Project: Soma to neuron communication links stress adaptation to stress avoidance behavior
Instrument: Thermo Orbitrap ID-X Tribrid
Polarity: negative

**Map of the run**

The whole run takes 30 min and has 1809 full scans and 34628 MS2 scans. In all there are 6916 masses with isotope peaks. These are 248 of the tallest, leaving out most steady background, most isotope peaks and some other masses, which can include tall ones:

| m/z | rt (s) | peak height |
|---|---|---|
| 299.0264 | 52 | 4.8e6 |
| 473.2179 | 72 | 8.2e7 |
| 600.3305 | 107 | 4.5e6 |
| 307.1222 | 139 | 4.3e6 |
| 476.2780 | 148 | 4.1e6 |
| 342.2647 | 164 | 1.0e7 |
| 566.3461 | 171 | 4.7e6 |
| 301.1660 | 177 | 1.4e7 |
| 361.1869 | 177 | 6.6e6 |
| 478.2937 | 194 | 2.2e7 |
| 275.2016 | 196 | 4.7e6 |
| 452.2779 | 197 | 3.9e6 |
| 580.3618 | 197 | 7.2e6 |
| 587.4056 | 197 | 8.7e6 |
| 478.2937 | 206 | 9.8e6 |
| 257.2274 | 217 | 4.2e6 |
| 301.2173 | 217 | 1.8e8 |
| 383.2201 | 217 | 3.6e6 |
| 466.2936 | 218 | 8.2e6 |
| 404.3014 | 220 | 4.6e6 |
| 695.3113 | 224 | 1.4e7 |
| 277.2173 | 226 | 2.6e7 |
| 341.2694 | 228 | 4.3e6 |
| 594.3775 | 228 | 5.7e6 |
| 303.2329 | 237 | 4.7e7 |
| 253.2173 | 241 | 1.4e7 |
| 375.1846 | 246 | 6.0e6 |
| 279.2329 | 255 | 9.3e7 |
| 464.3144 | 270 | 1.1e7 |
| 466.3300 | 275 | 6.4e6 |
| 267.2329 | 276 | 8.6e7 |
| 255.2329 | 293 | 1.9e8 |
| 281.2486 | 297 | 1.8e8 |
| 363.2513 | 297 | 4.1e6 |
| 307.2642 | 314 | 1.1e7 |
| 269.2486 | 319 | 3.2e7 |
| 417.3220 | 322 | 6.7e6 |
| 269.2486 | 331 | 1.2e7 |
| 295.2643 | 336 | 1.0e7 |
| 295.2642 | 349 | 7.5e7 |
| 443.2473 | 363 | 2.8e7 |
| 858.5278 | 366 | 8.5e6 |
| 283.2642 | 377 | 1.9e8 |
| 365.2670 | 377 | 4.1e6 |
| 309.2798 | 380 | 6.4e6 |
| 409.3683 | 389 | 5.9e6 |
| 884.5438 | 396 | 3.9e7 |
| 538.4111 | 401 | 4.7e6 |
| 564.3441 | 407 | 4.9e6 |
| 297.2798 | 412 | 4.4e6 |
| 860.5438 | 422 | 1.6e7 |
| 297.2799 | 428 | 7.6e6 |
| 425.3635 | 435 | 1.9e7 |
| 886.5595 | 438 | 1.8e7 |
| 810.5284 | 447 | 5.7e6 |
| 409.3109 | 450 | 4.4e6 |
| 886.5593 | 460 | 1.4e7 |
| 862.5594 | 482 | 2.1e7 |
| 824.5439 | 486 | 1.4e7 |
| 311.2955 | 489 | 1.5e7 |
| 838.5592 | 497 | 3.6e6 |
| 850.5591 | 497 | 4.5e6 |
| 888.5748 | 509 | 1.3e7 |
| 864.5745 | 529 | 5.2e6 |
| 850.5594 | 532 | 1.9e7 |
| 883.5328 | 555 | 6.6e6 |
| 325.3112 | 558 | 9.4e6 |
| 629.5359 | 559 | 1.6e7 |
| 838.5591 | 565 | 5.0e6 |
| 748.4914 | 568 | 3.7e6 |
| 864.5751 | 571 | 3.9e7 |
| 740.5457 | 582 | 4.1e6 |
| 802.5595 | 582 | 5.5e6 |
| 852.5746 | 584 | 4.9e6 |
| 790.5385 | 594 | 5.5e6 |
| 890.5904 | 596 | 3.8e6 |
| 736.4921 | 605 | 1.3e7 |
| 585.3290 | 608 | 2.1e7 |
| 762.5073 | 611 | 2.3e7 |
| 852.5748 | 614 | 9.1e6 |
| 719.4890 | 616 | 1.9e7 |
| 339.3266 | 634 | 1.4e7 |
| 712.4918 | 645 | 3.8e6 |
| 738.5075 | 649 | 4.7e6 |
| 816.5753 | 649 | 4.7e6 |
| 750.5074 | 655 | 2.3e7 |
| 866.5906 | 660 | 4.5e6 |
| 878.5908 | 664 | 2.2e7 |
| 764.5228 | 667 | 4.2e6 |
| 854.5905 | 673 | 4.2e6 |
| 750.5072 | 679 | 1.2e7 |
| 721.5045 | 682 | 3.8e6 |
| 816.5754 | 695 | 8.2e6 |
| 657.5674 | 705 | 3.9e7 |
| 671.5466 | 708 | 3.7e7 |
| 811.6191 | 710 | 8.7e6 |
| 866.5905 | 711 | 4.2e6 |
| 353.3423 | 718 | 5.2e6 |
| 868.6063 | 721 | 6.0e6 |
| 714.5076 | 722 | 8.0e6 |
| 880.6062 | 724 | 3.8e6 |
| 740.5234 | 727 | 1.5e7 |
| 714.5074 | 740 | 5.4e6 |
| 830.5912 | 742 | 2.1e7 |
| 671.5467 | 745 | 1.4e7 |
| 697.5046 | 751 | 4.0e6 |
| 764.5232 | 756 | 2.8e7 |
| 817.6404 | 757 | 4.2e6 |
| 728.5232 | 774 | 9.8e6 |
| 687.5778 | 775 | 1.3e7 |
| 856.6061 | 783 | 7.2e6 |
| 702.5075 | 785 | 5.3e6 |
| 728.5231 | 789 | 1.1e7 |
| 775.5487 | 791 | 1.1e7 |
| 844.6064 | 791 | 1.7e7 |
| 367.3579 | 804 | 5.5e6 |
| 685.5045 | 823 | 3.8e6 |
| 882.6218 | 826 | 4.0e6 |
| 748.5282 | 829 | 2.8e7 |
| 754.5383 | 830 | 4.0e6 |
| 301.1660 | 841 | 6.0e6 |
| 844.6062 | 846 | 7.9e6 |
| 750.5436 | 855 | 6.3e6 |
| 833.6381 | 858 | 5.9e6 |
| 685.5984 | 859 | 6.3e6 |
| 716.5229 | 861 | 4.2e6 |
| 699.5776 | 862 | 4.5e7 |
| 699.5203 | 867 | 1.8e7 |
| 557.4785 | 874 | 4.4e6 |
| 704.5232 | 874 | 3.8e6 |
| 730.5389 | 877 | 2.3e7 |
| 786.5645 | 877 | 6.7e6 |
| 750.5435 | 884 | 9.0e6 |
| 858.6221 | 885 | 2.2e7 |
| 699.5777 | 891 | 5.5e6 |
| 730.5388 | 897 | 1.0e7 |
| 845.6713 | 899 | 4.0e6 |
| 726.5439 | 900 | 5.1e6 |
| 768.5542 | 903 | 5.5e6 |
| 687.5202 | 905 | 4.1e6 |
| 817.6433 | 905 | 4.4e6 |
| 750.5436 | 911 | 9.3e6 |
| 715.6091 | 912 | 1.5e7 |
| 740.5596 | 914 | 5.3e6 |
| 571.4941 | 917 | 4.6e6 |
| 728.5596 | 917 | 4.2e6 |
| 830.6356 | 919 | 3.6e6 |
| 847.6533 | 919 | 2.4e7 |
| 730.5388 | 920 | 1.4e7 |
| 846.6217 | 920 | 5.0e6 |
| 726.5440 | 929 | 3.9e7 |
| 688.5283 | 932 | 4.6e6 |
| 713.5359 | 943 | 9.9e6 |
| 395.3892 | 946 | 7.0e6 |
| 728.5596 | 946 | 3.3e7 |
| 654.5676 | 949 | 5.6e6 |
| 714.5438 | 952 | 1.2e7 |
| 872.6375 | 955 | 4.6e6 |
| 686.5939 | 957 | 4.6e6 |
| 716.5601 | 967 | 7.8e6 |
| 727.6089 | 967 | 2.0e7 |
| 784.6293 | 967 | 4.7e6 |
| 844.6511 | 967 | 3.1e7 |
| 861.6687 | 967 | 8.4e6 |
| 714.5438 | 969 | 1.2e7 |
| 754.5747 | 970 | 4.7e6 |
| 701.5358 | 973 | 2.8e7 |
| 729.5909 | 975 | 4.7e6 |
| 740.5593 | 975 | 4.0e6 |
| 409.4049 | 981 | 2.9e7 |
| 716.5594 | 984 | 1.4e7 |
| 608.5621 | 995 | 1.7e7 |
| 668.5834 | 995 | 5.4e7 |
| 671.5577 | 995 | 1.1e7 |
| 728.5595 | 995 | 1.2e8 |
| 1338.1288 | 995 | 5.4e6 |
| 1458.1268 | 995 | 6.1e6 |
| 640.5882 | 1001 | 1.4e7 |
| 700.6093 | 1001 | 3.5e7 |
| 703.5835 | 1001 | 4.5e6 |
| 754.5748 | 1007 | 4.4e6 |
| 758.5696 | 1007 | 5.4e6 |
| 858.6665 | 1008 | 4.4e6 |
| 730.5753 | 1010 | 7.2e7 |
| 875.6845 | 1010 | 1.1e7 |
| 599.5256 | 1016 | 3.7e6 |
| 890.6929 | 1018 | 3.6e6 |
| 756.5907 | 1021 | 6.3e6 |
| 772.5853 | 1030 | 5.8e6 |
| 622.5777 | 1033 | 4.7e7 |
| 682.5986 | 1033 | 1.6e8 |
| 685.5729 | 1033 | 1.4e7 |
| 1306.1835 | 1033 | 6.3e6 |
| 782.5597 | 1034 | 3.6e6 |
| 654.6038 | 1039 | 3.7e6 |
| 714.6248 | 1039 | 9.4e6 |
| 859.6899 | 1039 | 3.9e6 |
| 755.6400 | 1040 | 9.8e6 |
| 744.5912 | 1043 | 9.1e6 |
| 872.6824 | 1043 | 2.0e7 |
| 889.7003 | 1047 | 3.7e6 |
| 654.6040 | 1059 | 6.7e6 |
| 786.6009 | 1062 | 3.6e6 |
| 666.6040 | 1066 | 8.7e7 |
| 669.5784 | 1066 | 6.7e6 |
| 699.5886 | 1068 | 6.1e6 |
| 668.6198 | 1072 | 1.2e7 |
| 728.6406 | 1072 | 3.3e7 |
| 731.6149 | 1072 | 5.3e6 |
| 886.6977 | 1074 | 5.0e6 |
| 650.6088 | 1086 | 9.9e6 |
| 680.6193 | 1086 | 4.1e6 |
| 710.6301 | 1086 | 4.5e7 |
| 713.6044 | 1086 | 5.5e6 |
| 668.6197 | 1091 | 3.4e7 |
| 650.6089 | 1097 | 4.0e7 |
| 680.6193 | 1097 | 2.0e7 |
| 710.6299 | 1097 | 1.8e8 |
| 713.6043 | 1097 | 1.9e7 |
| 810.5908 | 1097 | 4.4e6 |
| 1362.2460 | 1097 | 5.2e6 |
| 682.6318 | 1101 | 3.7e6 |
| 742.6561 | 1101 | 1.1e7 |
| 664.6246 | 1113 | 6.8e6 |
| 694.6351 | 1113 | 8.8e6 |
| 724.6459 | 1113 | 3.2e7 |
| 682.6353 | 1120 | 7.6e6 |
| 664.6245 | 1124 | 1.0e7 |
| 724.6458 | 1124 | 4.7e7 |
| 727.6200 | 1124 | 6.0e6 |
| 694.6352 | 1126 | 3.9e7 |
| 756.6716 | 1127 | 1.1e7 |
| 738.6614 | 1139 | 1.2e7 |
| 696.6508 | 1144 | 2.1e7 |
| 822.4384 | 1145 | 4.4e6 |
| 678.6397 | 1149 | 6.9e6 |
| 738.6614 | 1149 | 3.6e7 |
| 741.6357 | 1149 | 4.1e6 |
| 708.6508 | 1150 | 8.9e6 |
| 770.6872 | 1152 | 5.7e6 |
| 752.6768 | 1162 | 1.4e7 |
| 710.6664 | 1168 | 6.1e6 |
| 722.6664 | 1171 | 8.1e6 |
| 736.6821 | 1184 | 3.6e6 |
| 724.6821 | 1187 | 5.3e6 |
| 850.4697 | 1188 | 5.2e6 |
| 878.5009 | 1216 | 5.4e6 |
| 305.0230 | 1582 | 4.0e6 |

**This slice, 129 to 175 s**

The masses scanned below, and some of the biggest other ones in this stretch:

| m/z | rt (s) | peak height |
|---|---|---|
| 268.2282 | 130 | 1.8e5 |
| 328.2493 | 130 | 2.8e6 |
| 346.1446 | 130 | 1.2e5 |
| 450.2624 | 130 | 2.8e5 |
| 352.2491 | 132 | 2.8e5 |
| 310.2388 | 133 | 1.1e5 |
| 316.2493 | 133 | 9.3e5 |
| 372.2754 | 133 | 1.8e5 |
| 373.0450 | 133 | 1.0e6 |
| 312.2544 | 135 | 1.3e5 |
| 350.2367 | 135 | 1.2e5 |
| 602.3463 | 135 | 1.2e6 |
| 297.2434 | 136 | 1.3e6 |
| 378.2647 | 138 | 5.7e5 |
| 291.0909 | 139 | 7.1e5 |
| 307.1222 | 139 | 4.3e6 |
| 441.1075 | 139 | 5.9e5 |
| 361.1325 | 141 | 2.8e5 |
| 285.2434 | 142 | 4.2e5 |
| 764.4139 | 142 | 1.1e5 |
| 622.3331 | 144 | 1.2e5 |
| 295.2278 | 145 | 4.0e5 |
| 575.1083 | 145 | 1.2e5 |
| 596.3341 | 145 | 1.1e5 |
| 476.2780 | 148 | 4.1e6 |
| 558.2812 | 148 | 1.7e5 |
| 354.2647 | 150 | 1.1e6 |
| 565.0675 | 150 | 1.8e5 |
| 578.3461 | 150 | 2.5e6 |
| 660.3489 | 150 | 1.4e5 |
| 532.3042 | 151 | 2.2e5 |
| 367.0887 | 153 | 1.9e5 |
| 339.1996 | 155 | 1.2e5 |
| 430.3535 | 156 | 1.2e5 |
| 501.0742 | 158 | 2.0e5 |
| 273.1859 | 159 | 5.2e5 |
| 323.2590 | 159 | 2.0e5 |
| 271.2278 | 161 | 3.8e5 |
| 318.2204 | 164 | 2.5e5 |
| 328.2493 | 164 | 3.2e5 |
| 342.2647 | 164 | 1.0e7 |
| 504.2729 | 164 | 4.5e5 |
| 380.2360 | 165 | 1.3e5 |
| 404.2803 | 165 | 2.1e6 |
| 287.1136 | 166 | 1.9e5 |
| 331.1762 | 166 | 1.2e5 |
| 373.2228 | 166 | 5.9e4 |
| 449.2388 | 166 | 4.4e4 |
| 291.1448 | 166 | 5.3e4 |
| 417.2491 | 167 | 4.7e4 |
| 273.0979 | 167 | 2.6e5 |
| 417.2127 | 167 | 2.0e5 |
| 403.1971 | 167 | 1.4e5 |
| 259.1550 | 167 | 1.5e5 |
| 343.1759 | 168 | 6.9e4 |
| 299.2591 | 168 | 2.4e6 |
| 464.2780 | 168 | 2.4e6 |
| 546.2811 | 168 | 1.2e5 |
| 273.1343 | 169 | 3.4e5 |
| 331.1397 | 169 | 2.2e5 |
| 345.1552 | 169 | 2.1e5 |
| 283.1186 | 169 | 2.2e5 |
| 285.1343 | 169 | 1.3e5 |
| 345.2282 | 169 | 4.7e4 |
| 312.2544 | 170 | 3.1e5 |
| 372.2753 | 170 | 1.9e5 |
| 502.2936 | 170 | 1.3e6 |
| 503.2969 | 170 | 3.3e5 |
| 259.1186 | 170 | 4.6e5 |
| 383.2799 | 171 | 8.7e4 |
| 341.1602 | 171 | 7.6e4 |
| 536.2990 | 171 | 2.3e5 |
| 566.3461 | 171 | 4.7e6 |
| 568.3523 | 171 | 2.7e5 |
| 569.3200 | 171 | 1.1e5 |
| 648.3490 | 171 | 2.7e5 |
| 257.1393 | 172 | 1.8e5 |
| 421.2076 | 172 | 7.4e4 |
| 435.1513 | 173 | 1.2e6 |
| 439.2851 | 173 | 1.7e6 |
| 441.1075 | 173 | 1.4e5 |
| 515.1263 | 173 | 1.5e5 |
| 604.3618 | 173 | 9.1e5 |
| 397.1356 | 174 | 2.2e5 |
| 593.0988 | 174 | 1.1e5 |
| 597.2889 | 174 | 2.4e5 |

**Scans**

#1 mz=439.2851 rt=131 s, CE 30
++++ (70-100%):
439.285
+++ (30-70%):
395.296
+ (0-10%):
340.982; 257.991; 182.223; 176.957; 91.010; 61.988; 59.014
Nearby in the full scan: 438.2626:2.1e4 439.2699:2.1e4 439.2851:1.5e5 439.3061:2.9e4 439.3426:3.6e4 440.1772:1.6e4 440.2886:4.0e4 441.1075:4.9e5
Ion formula probably C28H39O4-. This scan alone may not settle the call.

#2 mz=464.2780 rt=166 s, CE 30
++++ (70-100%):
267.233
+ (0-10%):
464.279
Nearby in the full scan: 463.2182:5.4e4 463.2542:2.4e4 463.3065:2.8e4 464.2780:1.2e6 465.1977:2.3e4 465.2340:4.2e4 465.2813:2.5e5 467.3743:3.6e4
Probably LPE 17:1, C22H44NO7P, as [M-H]-. (p = 0.75).
Peak assignments:
  267.233 C17H31O2-
  464.279 C22H43NO7P- (precursor)

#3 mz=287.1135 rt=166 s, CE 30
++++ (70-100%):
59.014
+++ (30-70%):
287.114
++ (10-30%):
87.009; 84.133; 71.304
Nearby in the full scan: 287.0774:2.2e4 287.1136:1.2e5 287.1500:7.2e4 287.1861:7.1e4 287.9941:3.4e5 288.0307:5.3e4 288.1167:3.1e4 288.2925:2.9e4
The ion is C13H19O7-. (p = 0.96) The spectrum may be mixed.
Peak assignments:
  59.014 C2H3O2-
  87.009 C3H3O3-
  287.114 C13H19O7- (precursor)

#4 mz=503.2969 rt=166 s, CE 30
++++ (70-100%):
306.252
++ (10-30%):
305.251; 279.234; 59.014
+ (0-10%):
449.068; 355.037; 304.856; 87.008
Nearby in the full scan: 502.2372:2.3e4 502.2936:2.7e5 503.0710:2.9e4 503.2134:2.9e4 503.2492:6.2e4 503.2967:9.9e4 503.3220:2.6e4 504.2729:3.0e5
Ion formula probably C25H45NO7P-. The selected precursor is its M+1 isotope peak. The spectrum may be mixed.

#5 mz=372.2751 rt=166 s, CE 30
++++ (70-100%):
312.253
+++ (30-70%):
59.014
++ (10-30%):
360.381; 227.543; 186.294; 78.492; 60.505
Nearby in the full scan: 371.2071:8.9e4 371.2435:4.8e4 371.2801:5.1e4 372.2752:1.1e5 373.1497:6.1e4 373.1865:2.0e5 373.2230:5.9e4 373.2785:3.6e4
The ion is C20H38NO5-.

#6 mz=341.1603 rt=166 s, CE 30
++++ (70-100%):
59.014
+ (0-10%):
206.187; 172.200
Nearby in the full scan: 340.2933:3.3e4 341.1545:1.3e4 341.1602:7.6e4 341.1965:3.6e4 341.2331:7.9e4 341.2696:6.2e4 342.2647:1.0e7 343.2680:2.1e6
The ion is C17H25O7-. (p = 0.96).
Peak assignments:
  59.014 C2H3O2-

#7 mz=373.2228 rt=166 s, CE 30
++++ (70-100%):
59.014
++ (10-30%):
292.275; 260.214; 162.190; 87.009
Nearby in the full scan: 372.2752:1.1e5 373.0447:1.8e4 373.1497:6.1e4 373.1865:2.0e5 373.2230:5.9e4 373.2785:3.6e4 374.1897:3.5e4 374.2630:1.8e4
Ion formula probably C19H33O7-. (p = 0.85) The spectrum may be mixed.
Peak assignments:
  59.014 C2H3O2-
  87.009 C3H3O3-
  260.214 C18H28O-•

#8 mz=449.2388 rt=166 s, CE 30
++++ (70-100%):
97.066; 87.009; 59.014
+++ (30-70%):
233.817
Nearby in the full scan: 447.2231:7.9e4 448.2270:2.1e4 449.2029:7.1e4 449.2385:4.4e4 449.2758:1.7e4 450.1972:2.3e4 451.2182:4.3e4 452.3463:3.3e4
The ion is C21H37O10-. This ion alone may not settle the call. (p = 0.95).
Peak assignments:
  59.014 C2H3O2-
  87.009 C3H3O3-
  97.066 C6H9O-

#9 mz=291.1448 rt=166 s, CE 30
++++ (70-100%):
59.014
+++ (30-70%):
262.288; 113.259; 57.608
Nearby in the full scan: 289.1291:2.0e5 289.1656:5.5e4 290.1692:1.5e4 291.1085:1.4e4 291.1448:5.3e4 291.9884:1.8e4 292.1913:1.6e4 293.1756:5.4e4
Ion formula probably C13H23O7-. This scan alone may not settle the call. Much of the strong signal is not assigned to this ion.

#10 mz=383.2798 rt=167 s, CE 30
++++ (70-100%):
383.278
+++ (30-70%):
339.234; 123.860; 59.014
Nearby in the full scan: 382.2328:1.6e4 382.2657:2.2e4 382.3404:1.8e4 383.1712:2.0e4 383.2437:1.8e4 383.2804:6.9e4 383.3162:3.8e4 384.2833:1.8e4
Ion formula probably C22H39O5-. This scan alone may not settle the call. The spectrum may be mixed.

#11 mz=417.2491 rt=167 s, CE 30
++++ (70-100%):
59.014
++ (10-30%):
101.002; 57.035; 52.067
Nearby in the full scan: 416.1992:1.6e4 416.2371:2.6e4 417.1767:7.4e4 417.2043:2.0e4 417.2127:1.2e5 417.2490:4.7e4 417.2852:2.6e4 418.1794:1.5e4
Ion formula probably C21H37O8-. (p = 0.64) The spectrum may be mixed.
Peak assignments:
  57.035 C3H5O-
  59.014 C2H3O2-

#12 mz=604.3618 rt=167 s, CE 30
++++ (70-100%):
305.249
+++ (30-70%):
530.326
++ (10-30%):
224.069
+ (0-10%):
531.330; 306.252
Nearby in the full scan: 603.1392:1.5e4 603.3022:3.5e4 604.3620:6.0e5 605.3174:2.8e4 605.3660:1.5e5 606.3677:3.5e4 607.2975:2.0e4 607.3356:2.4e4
Ion C30H55NO9P-, likely [M+CH3COO]- of C28H52NO7P; structure open. (p = 0.87). Class: Glycerophospholipids.
Peak assignments:
  224.069 C7H15NO5P-
  305.249 C20H33O2-
  530.326 C27H49NO7P-

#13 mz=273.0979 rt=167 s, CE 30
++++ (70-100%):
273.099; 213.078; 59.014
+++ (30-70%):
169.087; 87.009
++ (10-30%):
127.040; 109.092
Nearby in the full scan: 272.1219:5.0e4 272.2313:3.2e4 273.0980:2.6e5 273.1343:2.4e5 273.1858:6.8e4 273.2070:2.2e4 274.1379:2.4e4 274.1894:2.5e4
The ion is C12H17O7-. (p = 0.99) The spectrum may be mixed.
Peak assignments:
  59.014 C2H3O2-
  87.009 C3H3O3-
  127.040 C6H7O3-
  169.087 C9H13O3-
  273.099 C12H17O7- (precursor)

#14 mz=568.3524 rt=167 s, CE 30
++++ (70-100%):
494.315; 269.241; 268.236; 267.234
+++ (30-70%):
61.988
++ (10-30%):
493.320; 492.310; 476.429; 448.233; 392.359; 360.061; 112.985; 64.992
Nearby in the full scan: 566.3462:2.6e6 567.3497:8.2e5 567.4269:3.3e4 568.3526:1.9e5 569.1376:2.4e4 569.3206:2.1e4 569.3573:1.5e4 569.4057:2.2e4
Ion formula probably C27H53NO9P-. The selected precursor is its M+2 isotope peak.

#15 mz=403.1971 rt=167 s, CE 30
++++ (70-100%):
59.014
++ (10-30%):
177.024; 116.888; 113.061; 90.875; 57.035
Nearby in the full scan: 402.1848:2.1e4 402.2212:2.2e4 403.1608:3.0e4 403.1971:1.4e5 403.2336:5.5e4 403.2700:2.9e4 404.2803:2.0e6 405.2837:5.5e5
The ion is C19H31O9-. (p = 0.97).
Peak assignments:
  57.035 C3H5O-
  59.014 C2H3O2-
  113.061 C6H9O2-

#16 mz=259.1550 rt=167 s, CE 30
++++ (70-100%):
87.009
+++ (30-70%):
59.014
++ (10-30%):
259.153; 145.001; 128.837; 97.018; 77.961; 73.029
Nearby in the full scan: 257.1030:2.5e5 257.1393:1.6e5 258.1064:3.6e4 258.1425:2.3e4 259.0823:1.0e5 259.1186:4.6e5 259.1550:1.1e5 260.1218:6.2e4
The ion is C13H23O5-. (p = 0.99).
Peak assignments:
  59.014 C2H3O2-
  73.029 C3H5O2-
  87.009 C3H3O3-
  259.153 C13H23O5- (precursor)

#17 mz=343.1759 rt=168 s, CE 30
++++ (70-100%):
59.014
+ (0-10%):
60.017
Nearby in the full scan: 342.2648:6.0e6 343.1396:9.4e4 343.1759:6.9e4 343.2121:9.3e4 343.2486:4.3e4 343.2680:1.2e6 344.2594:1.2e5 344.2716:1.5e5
The ion is C17H27O7-. This scan alone may not settle the call. (p = 0.95) The spectrum may be mixed.
Peak assignments:
  59.014 C2H3O2-

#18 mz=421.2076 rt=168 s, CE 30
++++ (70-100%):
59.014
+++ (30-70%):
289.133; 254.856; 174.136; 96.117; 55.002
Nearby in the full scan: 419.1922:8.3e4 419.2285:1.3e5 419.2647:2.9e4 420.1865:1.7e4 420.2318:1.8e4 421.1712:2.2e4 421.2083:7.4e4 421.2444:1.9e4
Ion formula probably C19H33O10-. This scan alone may not settle the call. Much of the strong signal is not assigned to this ion.

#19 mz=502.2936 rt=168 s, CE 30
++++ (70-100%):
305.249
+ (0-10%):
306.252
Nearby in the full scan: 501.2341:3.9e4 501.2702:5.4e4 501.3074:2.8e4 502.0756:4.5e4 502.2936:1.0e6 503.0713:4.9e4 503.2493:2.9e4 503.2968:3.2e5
lysophosphatidylethanolamine; LPE 20:3; C25H46NO7P; [M-H]-.
Peak assignments:
  305.249 C20H33O2-

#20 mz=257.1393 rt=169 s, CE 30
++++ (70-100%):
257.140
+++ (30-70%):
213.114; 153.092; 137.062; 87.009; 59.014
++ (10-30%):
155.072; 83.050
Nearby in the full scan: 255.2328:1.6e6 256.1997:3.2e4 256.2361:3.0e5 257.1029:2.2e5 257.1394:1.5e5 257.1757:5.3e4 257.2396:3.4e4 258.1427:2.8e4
The ion is C13H21O5-. (p = 1.00).
Peak assignments:
  59.014 C2H3O2-
  83.050 C5H7O-
  87.009 C3H3O3-
  137.062 C8H9O2-
  153.092 C9H13O2-
  155.072 C8H11O3-
  213.114 C11H17O4-
  257.140 C13H21O5- (precursor)

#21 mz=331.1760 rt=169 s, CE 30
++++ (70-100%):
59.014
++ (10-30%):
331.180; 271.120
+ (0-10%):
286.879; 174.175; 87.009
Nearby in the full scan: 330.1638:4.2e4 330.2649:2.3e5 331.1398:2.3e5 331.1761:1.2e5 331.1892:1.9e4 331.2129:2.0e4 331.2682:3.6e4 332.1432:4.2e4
The ion is C16H27O7-. (p = 0.98).
Peak assignments:
  59.014 C2H3O2-
  87.009 C3H3O3-
  331.180 C16H27O7- (precursor)

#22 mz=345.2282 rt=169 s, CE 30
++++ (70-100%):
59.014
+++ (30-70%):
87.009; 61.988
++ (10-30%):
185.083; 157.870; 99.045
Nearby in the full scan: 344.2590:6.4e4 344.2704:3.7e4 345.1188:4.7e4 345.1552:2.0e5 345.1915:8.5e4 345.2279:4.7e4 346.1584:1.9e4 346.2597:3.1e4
The ion is C18H33O6-. (p = 0.99).
Peak assignments:
  59.014 C2H3O2-
  87.009 C3H3O3-
  99.045 C5H7O2-

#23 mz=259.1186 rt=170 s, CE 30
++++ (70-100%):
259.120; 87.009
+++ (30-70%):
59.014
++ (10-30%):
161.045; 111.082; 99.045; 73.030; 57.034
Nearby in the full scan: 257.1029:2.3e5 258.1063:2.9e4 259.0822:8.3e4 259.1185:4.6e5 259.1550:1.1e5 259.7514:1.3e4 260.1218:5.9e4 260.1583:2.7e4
The ion is C12H19O6-. (p = 1.00).
Peak assignments:
  57.034 C3H5O-
  59.014 C2H3O2-
  73.030 C3H5O2-
  87.009 C3H3O3-
  99.045 C5H7O2-
  111.082 C7H11O-
  161.045 C6H9O5-
  259.120 C12H19O6- (precursor)

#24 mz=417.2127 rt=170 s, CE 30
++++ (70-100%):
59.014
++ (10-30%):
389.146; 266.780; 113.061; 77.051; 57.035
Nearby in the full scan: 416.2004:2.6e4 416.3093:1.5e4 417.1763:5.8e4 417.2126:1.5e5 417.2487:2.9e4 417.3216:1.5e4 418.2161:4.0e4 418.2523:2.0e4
The ion is C20H33O9-. (p = 0.95).
Peak assignments:
  57.035 C3H5O-
  59.014 C2H3O2-
  113.061 C6H9O2-

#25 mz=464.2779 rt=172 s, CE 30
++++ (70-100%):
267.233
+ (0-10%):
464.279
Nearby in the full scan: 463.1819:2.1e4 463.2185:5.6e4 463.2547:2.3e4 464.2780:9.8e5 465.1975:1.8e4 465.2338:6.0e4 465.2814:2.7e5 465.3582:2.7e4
Level 3: LPE 17:1 | C22H44NO7P | [M-H]-.
Peak assignments:
  267.233 C17H31O2-
  464.279 C22H43NO7P- (precursor)

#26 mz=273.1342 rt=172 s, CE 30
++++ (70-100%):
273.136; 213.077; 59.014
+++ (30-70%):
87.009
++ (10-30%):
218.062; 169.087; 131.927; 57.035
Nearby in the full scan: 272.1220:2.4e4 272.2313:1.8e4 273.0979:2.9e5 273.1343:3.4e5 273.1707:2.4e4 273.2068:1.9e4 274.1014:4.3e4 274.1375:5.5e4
The ion is C13H21O6-. (p = 1.00).
Peak assignments:
  57.035 C3H5O-
  59.014 C2H3O2-
  87.009 C3H3O3-
  169.087 C9H13O3-
  213.077 C10H13O5-
  273.136 C13H21O6- (precursor)

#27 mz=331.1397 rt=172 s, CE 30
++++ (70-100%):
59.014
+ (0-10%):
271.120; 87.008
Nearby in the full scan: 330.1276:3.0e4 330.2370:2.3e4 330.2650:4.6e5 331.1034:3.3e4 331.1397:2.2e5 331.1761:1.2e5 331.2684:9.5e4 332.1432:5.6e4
The ion is C15H23O8-. (p = 0.99).
Peak assignments:
  59.014 C2H3O2-
  87.008 C3H3O3-

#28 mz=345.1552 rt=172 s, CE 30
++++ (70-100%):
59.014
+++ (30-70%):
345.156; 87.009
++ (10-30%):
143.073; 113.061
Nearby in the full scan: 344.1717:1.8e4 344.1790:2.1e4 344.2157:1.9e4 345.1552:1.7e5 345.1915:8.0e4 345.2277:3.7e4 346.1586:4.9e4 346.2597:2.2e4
The ion is C16H25O8-. (p = 0.92).
Peak assignments:
  59.014 C2H3O2-
  87.009 C3H3O3-
  113.061 C6H9O2-
  345.156 C16H25O8- (precursor)

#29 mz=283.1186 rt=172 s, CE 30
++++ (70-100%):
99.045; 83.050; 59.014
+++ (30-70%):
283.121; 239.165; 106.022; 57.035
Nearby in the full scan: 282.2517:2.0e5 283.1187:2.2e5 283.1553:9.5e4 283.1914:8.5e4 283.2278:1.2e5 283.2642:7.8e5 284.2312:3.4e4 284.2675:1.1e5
The ion is C14H19O6-. (p = 0.95).
Peak assignments:
  57.035 C3H5O-
  59.014 C2H3O2-
  83.050 C5H7O-
  99.045 C5H7O2-
  283.121 C14H19O6- (precursor)

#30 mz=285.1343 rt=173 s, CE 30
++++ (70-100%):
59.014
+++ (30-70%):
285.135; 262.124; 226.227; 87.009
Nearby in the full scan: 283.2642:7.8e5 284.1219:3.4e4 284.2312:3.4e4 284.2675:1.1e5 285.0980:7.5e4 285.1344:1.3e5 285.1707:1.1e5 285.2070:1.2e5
The ion is C14H21O6-. (p = 0.90).
Peak assignments:
  59.014 C2H3O2-
  87.009 C3H3O3-
  285.135 C14H21O6- (precursor)

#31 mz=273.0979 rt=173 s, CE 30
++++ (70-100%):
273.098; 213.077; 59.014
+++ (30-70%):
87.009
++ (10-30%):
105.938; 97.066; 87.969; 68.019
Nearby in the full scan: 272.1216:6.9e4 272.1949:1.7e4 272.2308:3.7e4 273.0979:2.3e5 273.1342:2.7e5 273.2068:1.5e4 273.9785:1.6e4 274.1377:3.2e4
The ion is C12H17O7-. (p = 0.98).
Peak assignments:
  59.014 C2H3O2-
  87.009 C3H3O3-
  97.066 C6H9O-
  213.077 C10H13O5-
  273.098 C12H17O7- (precursor)

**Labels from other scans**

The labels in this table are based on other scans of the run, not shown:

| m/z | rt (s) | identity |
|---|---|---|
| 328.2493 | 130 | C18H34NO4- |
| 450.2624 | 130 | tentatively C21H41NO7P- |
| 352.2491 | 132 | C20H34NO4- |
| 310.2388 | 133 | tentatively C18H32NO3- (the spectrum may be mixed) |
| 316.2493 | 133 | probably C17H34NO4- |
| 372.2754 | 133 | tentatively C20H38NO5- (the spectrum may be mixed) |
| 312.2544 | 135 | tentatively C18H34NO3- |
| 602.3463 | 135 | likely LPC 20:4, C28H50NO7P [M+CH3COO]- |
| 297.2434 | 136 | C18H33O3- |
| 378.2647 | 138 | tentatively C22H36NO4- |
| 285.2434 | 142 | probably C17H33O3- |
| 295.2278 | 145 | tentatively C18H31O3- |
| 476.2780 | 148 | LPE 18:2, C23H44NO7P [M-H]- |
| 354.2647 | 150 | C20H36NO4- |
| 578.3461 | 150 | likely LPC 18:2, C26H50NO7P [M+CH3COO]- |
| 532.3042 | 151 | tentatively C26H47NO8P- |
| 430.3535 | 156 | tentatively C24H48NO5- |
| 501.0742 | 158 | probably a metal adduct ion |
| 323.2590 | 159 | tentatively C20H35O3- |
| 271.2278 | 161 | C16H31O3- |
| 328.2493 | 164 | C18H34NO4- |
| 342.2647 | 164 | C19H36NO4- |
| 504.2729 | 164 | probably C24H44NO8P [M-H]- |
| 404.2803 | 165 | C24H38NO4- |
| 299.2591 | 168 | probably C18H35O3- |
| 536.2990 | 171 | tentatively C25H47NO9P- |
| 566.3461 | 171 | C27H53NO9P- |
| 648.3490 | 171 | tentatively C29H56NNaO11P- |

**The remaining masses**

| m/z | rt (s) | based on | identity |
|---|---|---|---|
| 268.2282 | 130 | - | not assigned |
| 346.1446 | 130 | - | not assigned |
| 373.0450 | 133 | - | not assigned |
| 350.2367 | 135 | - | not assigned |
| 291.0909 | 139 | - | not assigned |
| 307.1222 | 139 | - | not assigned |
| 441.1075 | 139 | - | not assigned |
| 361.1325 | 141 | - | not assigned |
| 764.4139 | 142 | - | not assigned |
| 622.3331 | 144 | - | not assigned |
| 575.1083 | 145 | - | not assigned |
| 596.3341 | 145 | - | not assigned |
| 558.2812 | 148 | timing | probably [M-H+CH3COONa]- of the molecule that gives 476.2780 (LPE 18:2) |
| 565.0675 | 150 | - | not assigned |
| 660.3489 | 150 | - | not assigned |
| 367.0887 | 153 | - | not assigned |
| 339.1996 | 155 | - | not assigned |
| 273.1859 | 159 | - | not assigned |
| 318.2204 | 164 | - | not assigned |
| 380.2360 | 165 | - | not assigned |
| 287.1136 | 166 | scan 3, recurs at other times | C13H19O7- (the spectrum may be mixed) (perhaps background, or a peak's tail) |
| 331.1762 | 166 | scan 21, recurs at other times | C16H27O7- (perhaps background, or a peak's tail) |
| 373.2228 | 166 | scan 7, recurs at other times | tentatively C19H33O7- (the spectrum may be mixed) (perhaps background, or a peak's tail) |
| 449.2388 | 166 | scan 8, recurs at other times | probably C21H37O10- (perhaps background, or a peak's tail) |
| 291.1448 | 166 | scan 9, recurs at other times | tentatively C13H23O7- (the spectrum may be mixed) (perhaps background, or a peak's tail) |
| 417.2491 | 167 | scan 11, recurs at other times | tentatively C21H37O8- (the spectrum may be mixed) (perhaps background, or a peak's tail) |
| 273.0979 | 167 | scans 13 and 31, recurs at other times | C12H17O7- (the spectrum may be mixed) (perhaps background, or a peak's tail) |
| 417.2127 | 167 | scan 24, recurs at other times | C20H33O9- (perhaps background, or a peak's tail) |
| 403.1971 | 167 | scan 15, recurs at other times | C19H31O9- (perhaps background, or a peak's tail) |
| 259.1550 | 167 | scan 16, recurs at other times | C13H23O5- (perhaps background, or a peak's tail) |
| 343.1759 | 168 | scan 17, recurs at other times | probably C17H27O7- (the spectrum may be mixed) (perhaps background, or a peak's tail) |
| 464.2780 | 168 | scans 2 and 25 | likely LPE 17:1, C22H44NO7P [M-H]-, often an added standard |
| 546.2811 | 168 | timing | probably [M-H+CH3COONa]- of the molecule that gives 464.2780 (likely LPE 17:1), often an added standard |
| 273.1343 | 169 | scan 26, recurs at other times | C13H21O6- (perhaps background, or a peak's tail) |
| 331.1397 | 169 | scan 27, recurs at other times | C15H23O8- (perhaps background, or a peak's tail) |
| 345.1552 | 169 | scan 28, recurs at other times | C16H25O8- (perhaps background, or a peak's tail) |
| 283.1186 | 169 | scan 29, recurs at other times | C14H19O6- (perhaps background, or a peak's tail) |
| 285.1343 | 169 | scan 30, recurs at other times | C14H21O6- (perhaps background, or a peak's tail) |
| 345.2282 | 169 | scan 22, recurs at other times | C18H33O6- (perhaps background, or a peak's tail) |
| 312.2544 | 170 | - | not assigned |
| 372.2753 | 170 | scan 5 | probably C20H38NO5- |
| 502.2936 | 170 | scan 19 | LPE 20:3, C25H46NO7P [M-H]- |
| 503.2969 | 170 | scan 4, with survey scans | probably an isotope peak of 502.2936 |
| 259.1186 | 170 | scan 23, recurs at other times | C12H19O6- (perhaps background, or a peak's tail) |
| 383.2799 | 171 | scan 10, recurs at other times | tentatively C22H39O5- (the spectrum may be mixed) (perhaps background, or a peak's tail) |
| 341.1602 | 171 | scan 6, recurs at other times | C17H25O7- (perhaps background, or a peak's tail) |
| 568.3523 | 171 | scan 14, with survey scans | probably an isotope peak of 566.3461 |
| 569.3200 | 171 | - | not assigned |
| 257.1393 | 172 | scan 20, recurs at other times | C13H21O5- (perhaps background, or a peak's tail) |
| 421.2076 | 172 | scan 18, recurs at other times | tentatively C19H33O10- (the spectrum may be mixed) (perhaps background, or a peak's tail) |
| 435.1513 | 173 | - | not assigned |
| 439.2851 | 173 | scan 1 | tentatively C28H39O4- |
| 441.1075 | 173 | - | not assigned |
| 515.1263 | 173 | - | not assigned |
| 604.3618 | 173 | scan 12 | probably C28H52NO7P [M+CH3COO]- |
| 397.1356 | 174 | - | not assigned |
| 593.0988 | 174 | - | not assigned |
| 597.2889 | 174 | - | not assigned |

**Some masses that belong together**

- At 148 s, 2 masses probably come from one molecule, LPE 18:2 (C23H44NO7P): 476.2780 [M-H]- and 558.2812 [M-H+CH3COONa]-.
- At 168 s, 2 masses probably come from one molecule, likely LPE 17:1 (C22H44NO7P), often an added standard: 464.2780 [M-H]- and 546.2811 [M-H+CH3COONa]-.